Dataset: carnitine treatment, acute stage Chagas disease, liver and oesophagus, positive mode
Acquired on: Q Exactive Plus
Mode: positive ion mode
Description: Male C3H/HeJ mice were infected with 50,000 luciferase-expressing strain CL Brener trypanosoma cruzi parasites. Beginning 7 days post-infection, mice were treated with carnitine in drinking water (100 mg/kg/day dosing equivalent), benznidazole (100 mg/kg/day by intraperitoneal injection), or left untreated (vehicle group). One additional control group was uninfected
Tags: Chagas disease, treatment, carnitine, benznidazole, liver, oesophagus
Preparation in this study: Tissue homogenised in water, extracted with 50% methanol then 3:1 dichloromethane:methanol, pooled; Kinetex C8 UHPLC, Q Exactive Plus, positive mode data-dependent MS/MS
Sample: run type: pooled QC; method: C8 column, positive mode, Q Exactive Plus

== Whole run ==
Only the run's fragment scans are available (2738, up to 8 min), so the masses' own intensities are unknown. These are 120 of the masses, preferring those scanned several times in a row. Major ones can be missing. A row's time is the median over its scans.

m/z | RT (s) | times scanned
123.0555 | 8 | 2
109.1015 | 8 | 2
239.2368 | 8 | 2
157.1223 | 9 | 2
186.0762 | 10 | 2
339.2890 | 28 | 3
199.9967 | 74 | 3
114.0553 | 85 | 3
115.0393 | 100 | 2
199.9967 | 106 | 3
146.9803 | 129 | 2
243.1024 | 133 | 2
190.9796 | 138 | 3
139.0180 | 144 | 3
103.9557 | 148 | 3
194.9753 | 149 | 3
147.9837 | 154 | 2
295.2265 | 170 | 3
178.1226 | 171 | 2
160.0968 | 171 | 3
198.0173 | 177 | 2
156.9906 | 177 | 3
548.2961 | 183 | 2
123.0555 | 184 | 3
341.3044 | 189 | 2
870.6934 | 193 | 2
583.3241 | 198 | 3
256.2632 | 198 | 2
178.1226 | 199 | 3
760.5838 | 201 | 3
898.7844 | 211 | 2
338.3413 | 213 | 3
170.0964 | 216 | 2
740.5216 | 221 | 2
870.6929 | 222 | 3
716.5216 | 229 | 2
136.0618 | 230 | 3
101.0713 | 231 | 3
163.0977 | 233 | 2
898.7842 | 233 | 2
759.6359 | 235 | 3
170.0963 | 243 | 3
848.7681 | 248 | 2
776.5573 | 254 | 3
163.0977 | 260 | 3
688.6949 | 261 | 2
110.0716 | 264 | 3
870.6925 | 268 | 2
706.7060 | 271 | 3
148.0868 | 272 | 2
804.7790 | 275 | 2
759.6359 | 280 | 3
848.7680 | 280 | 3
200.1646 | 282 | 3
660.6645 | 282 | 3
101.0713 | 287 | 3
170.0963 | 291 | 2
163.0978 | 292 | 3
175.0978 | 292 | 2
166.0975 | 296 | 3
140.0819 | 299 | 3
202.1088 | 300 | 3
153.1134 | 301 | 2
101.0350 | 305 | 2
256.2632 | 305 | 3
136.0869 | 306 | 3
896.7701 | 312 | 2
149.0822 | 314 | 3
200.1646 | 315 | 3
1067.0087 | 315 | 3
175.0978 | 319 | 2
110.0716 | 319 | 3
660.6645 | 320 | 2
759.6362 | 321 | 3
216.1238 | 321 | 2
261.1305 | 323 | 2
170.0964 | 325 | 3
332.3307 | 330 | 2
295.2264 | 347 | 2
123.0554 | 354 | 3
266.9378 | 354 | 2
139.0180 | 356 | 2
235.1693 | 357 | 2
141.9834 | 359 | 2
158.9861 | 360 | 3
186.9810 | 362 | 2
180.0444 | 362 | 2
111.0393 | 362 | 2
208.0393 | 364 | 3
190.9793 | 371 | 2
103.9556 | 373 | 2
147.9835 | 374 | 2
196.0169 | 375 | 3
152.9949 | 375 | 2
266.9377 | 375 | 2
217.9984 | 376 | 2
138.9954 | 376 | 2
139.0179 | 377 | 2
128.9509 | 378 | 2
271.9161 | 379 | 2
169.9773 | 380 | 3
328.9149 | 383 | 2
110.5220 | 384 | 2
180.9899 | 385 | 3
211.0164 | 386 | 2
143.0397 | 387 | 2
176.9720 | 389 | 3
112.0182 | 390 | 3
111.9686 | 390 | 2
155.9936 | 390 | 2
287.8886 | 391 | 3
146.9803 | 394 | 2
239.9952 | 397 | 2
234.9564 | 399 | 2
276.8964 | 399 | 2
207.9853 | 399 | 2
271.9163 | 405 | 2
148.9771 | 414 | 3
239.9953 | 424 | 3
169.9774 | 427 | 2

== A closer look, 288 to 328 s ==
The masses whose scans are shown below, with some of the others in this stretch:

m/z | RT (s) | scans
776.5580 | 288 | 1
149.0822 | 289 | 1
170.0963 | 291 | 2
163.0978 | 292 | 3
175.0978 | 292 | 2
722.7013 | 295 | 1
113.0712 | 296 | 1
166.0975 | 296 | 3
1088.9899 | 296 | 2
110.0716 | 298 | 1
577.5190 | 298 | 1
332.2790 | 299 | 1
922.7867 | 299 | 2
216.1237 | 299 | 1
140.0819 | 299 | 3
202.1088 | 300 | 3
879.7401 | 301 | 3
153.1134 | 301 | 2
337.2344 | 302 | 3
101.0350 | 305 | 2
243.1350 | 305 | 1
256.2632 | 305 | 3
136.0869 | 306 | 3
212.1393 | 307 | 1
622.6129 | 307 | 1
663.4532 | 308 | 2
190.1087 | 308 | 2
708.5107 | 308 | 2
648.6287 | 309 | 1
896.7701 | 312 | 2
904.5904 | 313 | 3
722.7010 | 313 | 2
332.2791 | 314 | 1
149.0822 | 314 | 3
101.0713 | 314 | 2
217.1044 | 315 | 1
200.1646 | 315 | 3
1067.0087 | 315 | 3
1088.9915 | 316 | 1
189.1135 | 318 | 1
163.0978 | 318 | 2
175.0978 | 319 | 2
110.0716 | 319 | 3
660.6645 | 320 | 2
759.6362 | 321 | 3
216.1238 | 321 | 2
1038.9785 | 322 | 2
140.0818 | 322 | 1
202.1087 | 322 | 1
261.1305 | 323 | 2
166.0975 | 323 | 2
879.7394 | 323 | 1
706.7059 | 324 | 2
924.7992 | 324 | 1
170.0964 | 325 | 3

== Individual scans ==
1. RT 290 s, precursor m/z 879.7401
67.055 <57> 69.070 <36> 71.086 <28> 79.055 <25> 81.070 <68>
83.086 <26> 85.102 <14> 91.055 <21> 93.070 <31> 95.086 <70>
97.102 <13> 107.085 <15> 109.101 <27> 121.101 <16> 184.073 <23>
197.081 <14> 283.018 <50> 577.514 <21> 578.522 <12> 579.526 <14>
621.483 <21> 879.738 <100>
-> Small ions: 121.101 C9H13+, 109.101 C8H13+, 107.085 C8H11+, 97.102 C7H13+, 95.086 C7H11+, 93.070 C7H9+, 91.055 C7H7+, 85.102 C6H13+, 83.086 C6H11+, 81.070 C6H9+, 79.055 C6H7+, 71.086 C5H11+, 69.070 C5H9+, 67.055 C5H7+. Possible markers: 91.055 (benzyl or tropylium).

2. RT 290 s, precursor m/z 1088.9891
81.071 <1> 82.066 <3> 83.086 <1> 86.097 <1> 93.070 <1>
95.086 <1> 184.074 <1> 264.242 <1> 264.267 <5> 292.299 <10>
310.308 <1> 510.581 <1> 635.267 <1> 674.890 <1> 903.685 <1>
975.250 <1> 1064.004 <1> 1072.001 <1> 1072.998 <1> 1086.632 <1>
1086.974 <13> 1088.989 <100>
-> Ion formula C70H131NNaO5+; adduct and structure open. Another ion of the same compound would help confirm this.
Peaks: 1088.989 precursor | 292.299 C18H39NNa+ | 264.267 C16H35NNa+ | 95.086 C7H11+ | 93.070 C7H9+ | 86.097 C5H12N+ | 83.086 C6H11+ | 82.066 C5H8N+ | 81.071 C6H9+

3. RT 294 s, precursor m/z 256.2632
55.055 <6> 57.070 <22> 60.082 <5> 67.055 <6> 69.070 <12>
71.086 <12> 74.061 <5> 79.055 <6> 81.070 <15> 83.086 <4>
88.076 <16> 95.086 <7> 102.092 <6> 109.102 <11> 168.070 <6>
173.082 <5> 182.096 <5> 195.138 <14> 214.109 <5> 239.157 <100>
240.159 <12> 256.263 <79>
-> Ion formula C16H34NO+; adduct and structure open. A better scan would help confirm this.

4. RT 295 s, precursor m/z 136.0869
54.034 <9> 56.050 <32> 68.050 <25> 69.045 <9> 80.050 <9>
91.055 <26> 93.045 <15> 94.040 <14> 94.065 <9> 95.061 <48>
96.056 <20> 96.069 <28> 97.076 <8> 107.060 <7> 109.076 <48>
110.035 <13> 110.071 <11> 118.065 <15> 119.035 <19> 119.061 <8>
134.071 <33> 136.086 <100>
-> Ion formula C7H10N3+; adduct and structure open.
Peaks: 136.086 precursor | 119.061 C7H7N2+ | 110.071 C5H8N3+ | 109.076 C6H9N2+ | 107.060 C6H7N2+ | 97.076 C5H9N2+ | 96.056 C4H6N3+ | 95.061 C5H7N2+ | 94.065 C6H8N+ | 94.040 C4H4N3+ | 93.045 C5H5N2+ | 80.050 C5H6N+ | 69.045 C3H5N2+ | 68.050 C4H6N+ | 56.050 C3H6N+ | 54.034 C3H4N+

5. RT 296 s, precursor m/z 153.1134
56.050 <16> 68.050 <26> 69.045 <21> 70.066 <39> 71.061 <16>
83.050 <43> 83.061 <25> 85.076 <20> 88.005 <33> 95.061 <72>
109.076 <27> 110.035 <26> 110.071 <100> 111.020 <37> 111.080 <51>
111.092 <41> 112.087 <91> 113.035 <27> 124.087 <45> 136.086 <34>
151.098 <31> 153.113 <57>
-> Ion formula C7H13N4+; adduct and structure open.
Peaks: 153.113 precursor | 136.086 C7H10N3+ | 124.087 C6H10N3+ | 112.087 C5H10N3+ | 111.092 C6H11N2+ | 110.071 C5H8N3+ | 109.076 C6H9N2+ | 95.061 C5H7N2+ | 85.076 C4H9N2+ | 83.061 C4H7N2+ | 71.061 C3H7N2+ | 70.066 C4H8N+ | 69.045 C3H5N2+ | 68.050 C4H6N+ | 56.050 C3H6N+

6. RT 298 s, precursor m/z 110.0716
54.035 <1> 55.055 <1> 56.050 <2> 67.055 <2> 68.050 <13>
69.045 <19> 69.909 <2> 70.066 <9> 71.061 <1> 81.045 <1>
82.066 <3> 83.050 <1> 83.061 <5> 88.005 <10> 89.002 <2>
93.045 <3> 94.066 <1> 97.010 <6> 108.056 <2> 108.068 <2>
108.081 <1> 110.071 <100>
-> Ion formula C5H8N3+; adduct and structure open.
Peaks: 110.071 precursor | 93.045 C5H5N2+ | 83.061 C4H7N2+ | 71.061 C3H7N2+ | 70.066 C4H8N+ | 69.045 C3H5N2+ | 68.050 C4H6N+ | 56.050 C3H6N+ | 55.055 C4H7+

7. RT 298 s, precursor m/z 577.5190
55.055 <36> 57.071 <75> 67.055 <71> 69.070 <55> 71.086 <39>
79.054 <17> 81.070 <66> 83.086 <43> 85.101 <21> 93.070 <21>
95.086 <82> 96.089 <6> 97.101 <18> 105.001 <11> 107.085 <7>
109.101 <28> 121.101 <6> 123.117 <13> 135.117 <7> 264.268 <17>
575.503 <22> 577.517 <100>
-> Tentative composition C37H69O4+.
Peaks: 577.517 precursor | 135.117 C10H15+ | 123.117 C9H15+ | 121.101 C9H13+ | 109.101 C8H13+ | 107.085 C8H11+ | 97.101 C7H13+ | 95.086 C7H11+ | 93.070 C7H9+ | 85.101 C6H13+ | 83.086 C6H11+ | 81.070 C6H9+ | 79.054 C6H7+ | 71.086 C5H11+ | 69.070 C5H9+ | 67.055 C5H7+ | 57.071 C4H9+ | 55.055 C4H7+

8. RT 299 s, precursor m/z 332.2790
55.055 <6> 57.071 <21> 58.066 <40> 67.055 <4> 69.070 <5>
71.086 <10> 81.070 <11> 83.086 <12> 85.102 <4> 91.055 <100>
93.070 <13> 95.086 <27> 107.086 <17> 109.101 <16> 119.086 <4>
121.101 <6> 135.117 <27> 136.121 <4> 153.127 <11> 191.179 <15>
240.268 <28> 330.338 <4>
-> Tentative composition C18H38NO4+. This spectrum alone may not be enough to confirm it.
Peaks: 153.127 C10H17O+ | 135.117 C10H15+ | 121.101 C9H13+ | 119.086 C9H11+ | 109.101 C8H13+ | 107.086 C8H11+ | 95.086 C7H11+ | 93.070 C7H9+ | 91.055 C7H7+ | 83.086 C6H11+ | 81.070 C6H9+ | 71.086 C5H11+ | 69.070 C5H9+ | 67.055 C5H7+ | 57.071 C4H9+ | 55.055 C4H7+

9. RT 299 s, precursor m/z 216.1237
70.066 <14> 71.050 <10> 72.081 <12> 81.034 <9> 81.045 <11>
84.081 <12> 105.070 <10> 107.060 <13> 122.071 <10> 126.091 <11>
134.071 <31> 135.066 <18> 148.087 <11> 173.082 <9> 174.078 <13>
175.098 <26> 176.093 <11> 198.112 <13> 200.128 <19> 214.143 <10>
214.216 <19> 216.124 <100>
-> Tentative composition C10H18NO4+.

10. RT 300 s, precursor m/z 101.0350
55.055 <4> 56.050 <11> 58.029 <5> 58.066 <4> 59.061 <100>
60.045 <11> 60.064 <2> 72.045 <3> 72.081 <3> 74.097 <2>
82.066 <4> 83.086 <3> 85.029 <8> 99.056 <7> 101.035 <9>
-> Ion C3H5N2O2+, likely [M+H]+ of C3H4N2O2; structure open. Much of the strong signal is not assigned to this ion.

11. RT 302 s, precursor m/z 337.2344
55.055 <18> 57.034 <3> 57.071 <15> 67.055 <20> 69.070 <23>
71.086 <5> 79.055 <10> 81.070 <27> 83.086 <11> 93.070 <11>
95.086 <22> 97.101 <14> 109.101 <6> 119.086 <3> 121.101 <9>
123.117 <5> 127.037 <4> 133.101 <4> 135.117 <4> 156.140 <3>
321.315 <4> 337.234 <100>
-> Tentative composition C18H34NaO4+.
Peaks: 337.234 precursor | 135.117 C10H15+ | 133.101 C10H13+ | 127.037 C4H8NaO3+ | 123.117 C9H15+ | 121.101 C9H13+ | 119.086 C9H11+ | 109.101 C8H13+ | 97.101 C7H13+ | 95.086 C7H11+ | 93.070 C7H9+ | 83.086 C6H11+ | 81.070 C6H9+ | 79.055 C6H7+ | 71.086 C5H11+ | 69.070 C5H9+ | 67.055 C5H7+ | 57.071 C4H9+ | 57.034 C3H5O+ | 55.055 C4H7+

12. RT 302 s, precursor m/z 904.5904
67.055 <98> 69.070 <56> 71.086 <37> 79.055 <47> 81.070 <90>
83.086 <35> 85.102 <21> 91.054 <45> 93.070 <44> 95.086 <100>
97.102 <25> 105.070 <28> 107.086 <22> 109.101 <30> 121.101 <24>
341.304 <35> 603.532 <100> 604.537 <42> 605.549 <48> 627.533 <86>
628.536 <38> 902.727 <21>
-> Tentative composition C47H87NO13P+.
Peaks: 121.101 C9H13+ | 109.101 C8H13+ | 107.086 C8H11+ | 105.070 C8H9+ | 97.102 C7H13+ | 95.086 C7H11+ | 93.070 C7H9+ | 91.054 C7H7+ | 85.102 C6H13+ | 83.086 C6H11+ | 81.070 C6H9+ | 79.055 C6H7+ | 71.086 C5H11+ | 69.070 C5H9+ | 67.055 C5H7+

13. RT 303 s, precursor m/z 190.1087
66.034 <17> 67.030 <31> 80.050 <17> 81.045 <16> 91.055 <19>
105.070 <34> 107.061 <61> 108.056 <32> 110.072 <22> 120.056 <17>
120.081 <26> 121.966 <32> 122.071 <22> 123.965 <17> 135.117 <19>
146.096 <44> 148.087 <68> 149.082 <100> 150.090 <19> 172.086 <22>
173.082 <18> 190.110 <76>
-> Ion formula C9H12N5+; adduct and structure open.
Peaks: 190.110 precursor | 173.082 C9H9N4+ | 149.082 C7H9N4+ | 148.087 C8H10N3+ | 122.071 C6H8N3+ | 120.056 C6H6N3+ | 110.072 C5H8N3+ | 108.056 C5H6N3+ | 107.061 C6H7N2+ | 81.045 C4H5N2+ | 80.050 C5H6N+ | 67.030 C3H3N2+ | 66.034 C4H4N+

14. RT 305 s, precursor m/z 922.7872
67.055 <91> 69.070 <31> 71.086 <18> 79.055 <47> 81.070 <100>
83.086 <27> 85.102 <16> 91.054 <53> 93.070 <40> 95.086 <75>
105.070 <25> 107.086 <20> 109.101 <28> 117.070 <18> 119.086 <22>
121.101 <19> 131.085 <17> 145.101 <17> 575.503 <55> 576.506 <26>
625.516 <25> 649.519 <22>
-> Tentative composition C59H104NO6+.
Peaks: 649.519 C43H69O4+ | 575.503 C37H67O4+ | 145.101 C11H13+ | 131.085 C10H11+ | 121.101 C9H13+ | 119.086 C9H11+ | 117.070 C9H9+ | 109.101 C8H13+ | 107.086 C8H11+ | 105.070 C8H9+ | 95.086 C7H11+ | 93.070 C7H9+ | 91.054 C7H7+ | 85.102 C6H13+ | 83.086 C6H11+ | 81.070 C6H9+ | 79.055 C6H7+ | 71.086 C5H11+ | 69.070 C5H9+ | 67.055 C5H7+

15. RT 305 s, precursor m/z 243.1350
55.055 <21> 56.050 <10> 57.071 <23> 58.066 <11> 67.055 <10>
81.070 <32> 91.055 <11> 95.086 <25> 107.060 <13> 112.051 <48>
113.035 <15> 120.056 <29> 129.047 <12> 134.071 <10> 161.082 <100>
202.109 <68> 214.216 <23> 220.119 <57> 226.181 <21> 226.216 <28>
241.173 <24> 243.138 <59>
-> Small ions: 134.071 C7H8N3+, 120.056 C6H6N3+, 113.035 C4H5N2O2+, 107.060 C6H7N2+, 95.086 C7H11+, 91.055 C7H7+, 81.070 C6H9+.

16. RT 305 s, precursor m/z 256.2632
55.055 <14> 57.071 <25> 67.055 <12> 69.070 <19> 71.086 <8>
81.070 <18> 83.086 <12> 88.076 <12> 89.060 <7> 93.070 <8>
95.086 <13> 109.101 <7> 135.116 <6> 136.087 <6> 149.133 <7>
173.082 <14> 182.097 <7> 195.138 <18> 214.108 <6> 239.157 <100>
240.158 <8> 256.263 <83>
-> Ion formula C16H34NO+; adduct and structure open.

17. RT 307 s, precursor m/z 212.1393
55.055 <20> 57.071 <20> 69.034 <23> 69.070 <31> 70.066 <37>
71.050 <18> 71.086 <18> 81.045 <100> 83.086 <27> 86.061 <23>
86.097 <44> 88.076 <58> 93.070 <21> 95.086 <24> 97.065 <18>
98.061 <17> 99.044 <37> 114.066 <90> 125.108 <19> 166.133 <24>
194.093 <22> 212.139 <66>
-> Ion C10H18N3O2+, likely [M+H]+ of C10H17N3O2; structure open.
Peaks: 212.139 precursor | 166.133 C9H16N3+ | 125.108 C7H13N2+ | 114.066 C4H8N3O+ | 99.044 C5H7O2+ | 98.061 C5H8NO+ | 97.065 C6H9O+ | 95.086 C7H11+ | 93.070 C7H9+ | 88.076 C4H10NO+ | 86.097 C5H12N+ | 86.061 C4H8NO+ | 83.086 C6H11+ | 81.045 C4H5N2+ | 71.086 C5H11+ | 71.050 C4H7O+ | 70.066 C4H8N+ | 69.070 C5H9+ | 69.034 C4H5O+ | 57.071 C4H9+ | 55.055 C4H7+
Chance of each structure for C10H17N3O2 [M+H]+: CCC(C)C(NCc1cnc[nH]1)C(=O)O (in silico), p=15% | other, p=85%

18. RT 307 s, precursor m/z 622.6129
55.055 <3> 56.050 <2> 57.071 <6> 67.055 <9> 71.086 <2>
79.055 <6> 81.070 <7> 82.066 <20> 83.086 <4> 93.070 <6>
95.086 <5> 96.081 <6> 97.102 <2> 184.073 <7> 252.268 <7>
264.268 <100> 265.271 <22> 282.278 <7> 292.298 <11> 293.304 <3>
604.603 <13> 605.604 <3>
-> Lipid: Cer 18:1;O2/22:0 (C40H79NO3, [M+H]+). Double-bond positions are not determined.
Peaks: 604.603 C40H78NO2+ | 96.081 C6H10N+ | 95.086 C7H11+ | 93.070 C7H9+ | 83.086 C6H11+ | 82.066 C5H8N+ | 81.070 C6H9+ | 79.055 C6H7+ | 67.055 C5H7+ | 57.071 C4H9+

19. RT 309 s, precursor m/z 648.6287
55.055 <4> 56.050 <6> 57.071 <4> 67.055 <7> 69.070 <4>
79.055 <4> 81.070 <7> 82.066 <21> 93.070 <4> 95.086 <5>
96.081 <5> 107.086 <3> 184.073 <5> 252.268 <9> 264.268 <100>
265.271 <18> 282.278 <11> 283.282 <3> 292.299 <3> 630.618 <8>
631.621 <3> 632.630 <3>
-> The fragments point to ceramide: Cer 18:1;O2/24:1, C42H81NO3, [M+H]+.
Peaks: 630.618 C42H80NO2+ | 96.081 C6H10N+ | 95.086 C7H11+ | 82.066 C5H8N+ | 81.070 C6H9+ | 79.055 C6H7+ | 67.055 C5H7+ | 57.071 C4H9+ | 56.050 C3H6N+ | 55.055 C4H7+

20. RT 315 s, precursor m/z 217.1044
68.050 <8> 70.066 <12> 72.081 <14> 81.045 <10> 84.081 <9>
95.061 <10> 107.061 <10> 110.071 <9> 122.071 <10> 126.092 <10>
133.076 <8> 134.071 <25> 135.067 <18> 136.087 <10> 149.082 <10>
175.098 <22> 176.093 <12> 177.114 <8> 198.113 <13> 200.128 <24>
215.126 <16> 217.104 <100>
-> Small ions: 149.082 C7H9N4+, 136.087 C7H10N3+, 135.067 C6H7N4+, 134.071 C7H8N3+, 133.076 C8H9N2+, 126.092 C7H12NO+, 122.071 C6H8N3+, 110.071 C5H8N3+, 107.061 C6H7N2+, 95.061 C5H7N2+, 84.081 C5H10N+. Possible markers: 110.071 (histidine immonium), 84.081 (lysine or pipecolate immonium).

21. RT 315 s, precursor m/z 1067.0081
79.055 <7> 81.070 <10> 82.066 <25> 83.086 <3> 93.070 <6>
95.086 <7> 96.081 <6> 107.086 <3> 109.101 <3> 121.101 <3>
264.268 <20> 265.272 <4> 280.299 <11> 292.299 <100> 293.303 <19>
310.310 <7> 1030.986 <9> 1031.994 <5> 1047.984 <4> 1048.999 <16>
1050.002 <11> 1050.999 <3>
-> Ion formula C70H132NO5+; adduct and structure open.

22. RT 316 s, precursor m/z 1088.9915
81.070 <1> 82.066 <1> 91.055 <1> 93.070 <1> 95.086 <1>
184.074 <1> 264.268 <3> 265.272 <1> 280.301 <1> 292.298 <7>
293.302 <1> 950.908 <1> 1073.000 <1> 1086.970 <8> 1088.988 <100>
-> Ion formula C70H131NNaO5+; adduct and structure open. Another ion of the same compound would help confirm this.

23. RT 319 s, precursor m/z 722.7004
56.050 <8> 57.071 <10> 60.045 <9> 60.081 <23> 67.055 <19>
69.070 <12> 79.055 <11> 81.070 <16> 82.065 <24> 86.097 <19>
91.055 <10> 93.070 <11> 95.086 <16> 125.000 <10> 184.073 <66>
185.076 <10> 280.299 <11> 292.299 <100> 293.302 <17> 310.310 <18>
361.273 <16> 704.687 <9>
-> Small ions: 95.086 C7H11+, 93.070 C7H9+, 91.055 C7H7+, 86.097 C5H12N+, 82.065 C5H8N+, 81.070 C6H9+, 79.055 C6H7+, 69.070 C5H9+, 67.055 C5H7+, 60.045 C2H6NO+.

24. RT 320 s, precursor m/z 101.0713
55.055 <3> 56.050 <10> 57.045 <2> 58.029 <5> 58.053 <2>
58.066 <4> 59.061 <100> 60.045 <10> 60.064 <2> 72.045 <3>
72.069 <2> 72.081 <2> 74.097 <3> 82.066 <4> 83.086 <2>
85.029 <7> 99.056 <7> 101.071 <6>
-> Ion C4H9N2O+, likely [M+H]+ of C4H8N2O; structure open.
Peaks: 101.071 precursor | 60.045 C2H6NO+ | 59.061 C2H7N2+ | 58.066 C3H8N+ | 58.029 C2H4NO+ | 56.050 C3H6N+

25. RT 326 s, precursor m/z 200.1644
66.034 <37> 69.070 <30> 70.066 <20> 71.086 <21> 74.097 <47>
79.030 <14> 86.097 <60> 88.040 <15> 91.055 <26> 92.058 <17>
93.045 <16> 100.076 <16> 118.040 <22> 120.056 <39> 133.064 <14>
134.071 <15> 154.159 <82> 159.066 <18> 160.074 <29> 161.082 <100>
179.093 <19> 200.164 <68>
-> Ion C11H22NO2+, likely [M+H]+ of C11H21NO2; structure open.
Peaks: 200.164 precursor | 154.159 C10H20N+ | 100.076 C5H10NO+ | 91.055 C7H7+ | 88.040 C3H6NO2+ | 86.097 C5H12N+ | 74.097 C4H12N+ | 71.086 C5H11+ | 70.066 C4H8N+ | 69.070 C5H9+ | 66.034 C4H4N+

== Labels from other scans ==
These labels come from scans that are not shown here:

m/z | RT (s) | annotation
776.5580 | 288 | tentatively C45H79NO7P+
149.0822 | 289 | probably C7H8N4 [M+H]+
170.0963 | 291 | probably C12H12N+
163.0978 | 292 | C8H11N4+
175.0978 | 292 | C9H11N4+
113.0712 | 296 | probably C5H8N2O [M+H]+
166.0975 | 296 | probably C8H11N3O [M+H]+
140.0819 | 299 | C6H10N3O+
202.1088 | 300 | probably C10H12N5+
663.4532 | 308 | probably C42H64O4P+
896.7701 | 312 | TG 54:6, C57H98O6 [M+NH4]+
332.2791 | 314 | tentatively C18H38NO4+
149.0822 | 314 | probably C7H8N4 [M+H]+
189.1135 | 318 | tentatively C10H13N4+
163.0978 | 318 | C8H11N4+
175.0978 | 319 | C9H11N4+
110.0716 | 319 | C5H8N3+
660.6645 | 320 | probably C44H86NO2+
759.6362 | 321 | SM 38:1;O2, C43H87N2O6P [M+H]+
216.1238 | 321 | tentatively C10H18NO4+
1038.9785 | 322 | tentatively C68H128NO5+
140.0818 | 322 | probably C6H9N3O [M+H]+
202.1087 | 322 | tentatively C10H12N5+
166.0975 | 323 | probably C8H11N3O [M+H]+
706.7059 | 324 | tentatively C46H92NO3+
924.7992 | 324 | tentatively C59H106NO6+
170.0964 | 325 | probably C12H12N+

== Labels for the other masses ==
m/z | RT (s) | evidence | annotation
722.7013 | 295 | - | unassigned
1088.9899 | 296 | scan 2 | probably C70H131NNaO5+
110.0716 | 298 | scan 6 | C5H8N3+
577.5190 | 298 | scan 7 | tentatively C37H69O4+
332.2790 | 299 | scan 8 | tentatively C18H38NO4+
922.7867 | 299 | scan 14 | tentatively C59H104NO6+
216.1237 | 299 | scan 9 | tentatively C10H18NO4+
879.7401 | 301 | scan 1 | unassigned
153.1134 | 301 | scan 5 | C7H13N4+
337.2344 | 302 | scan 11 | tentatively C18H34NaO4+
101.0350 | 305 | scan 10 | probably C3H4N2O2 [M+H]+ (the spectrum may be mixed)
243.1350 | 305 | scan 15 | unassigned
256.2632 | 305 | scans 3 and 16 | probably C16H34NO+
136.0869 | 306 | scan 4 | C7H10N3+
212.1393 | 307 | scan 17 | probably C10H17N3O2 [M+H]+
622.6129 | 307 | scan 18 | Cer 18:1;O2/22:0, C40H79NO3 [M+H]+
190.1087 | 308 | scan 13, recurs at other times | C9H12N5+ (perhaps background, or a peak's tail)
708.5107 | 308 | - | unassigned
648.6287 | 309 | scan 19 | Cer 18:1;O2/24:1, C42H81NO3 [M+H]+
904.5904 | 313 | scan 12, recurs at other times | tentatively C47H87NO13P+ (perhaps background, or a peak's tail)
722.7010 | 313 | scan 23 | unassigned
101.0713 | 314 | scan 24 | probably C4H8N2O [M+H]+
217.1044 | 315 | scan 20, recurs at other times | unassigned (perhaps background, or a peak's tail)
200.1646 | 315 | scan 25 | probably C11H21NO2 [M+H]+
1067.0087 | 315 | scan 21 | probably C70H132NO5+
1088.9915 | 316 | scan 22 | probably C70H131NNaO5+
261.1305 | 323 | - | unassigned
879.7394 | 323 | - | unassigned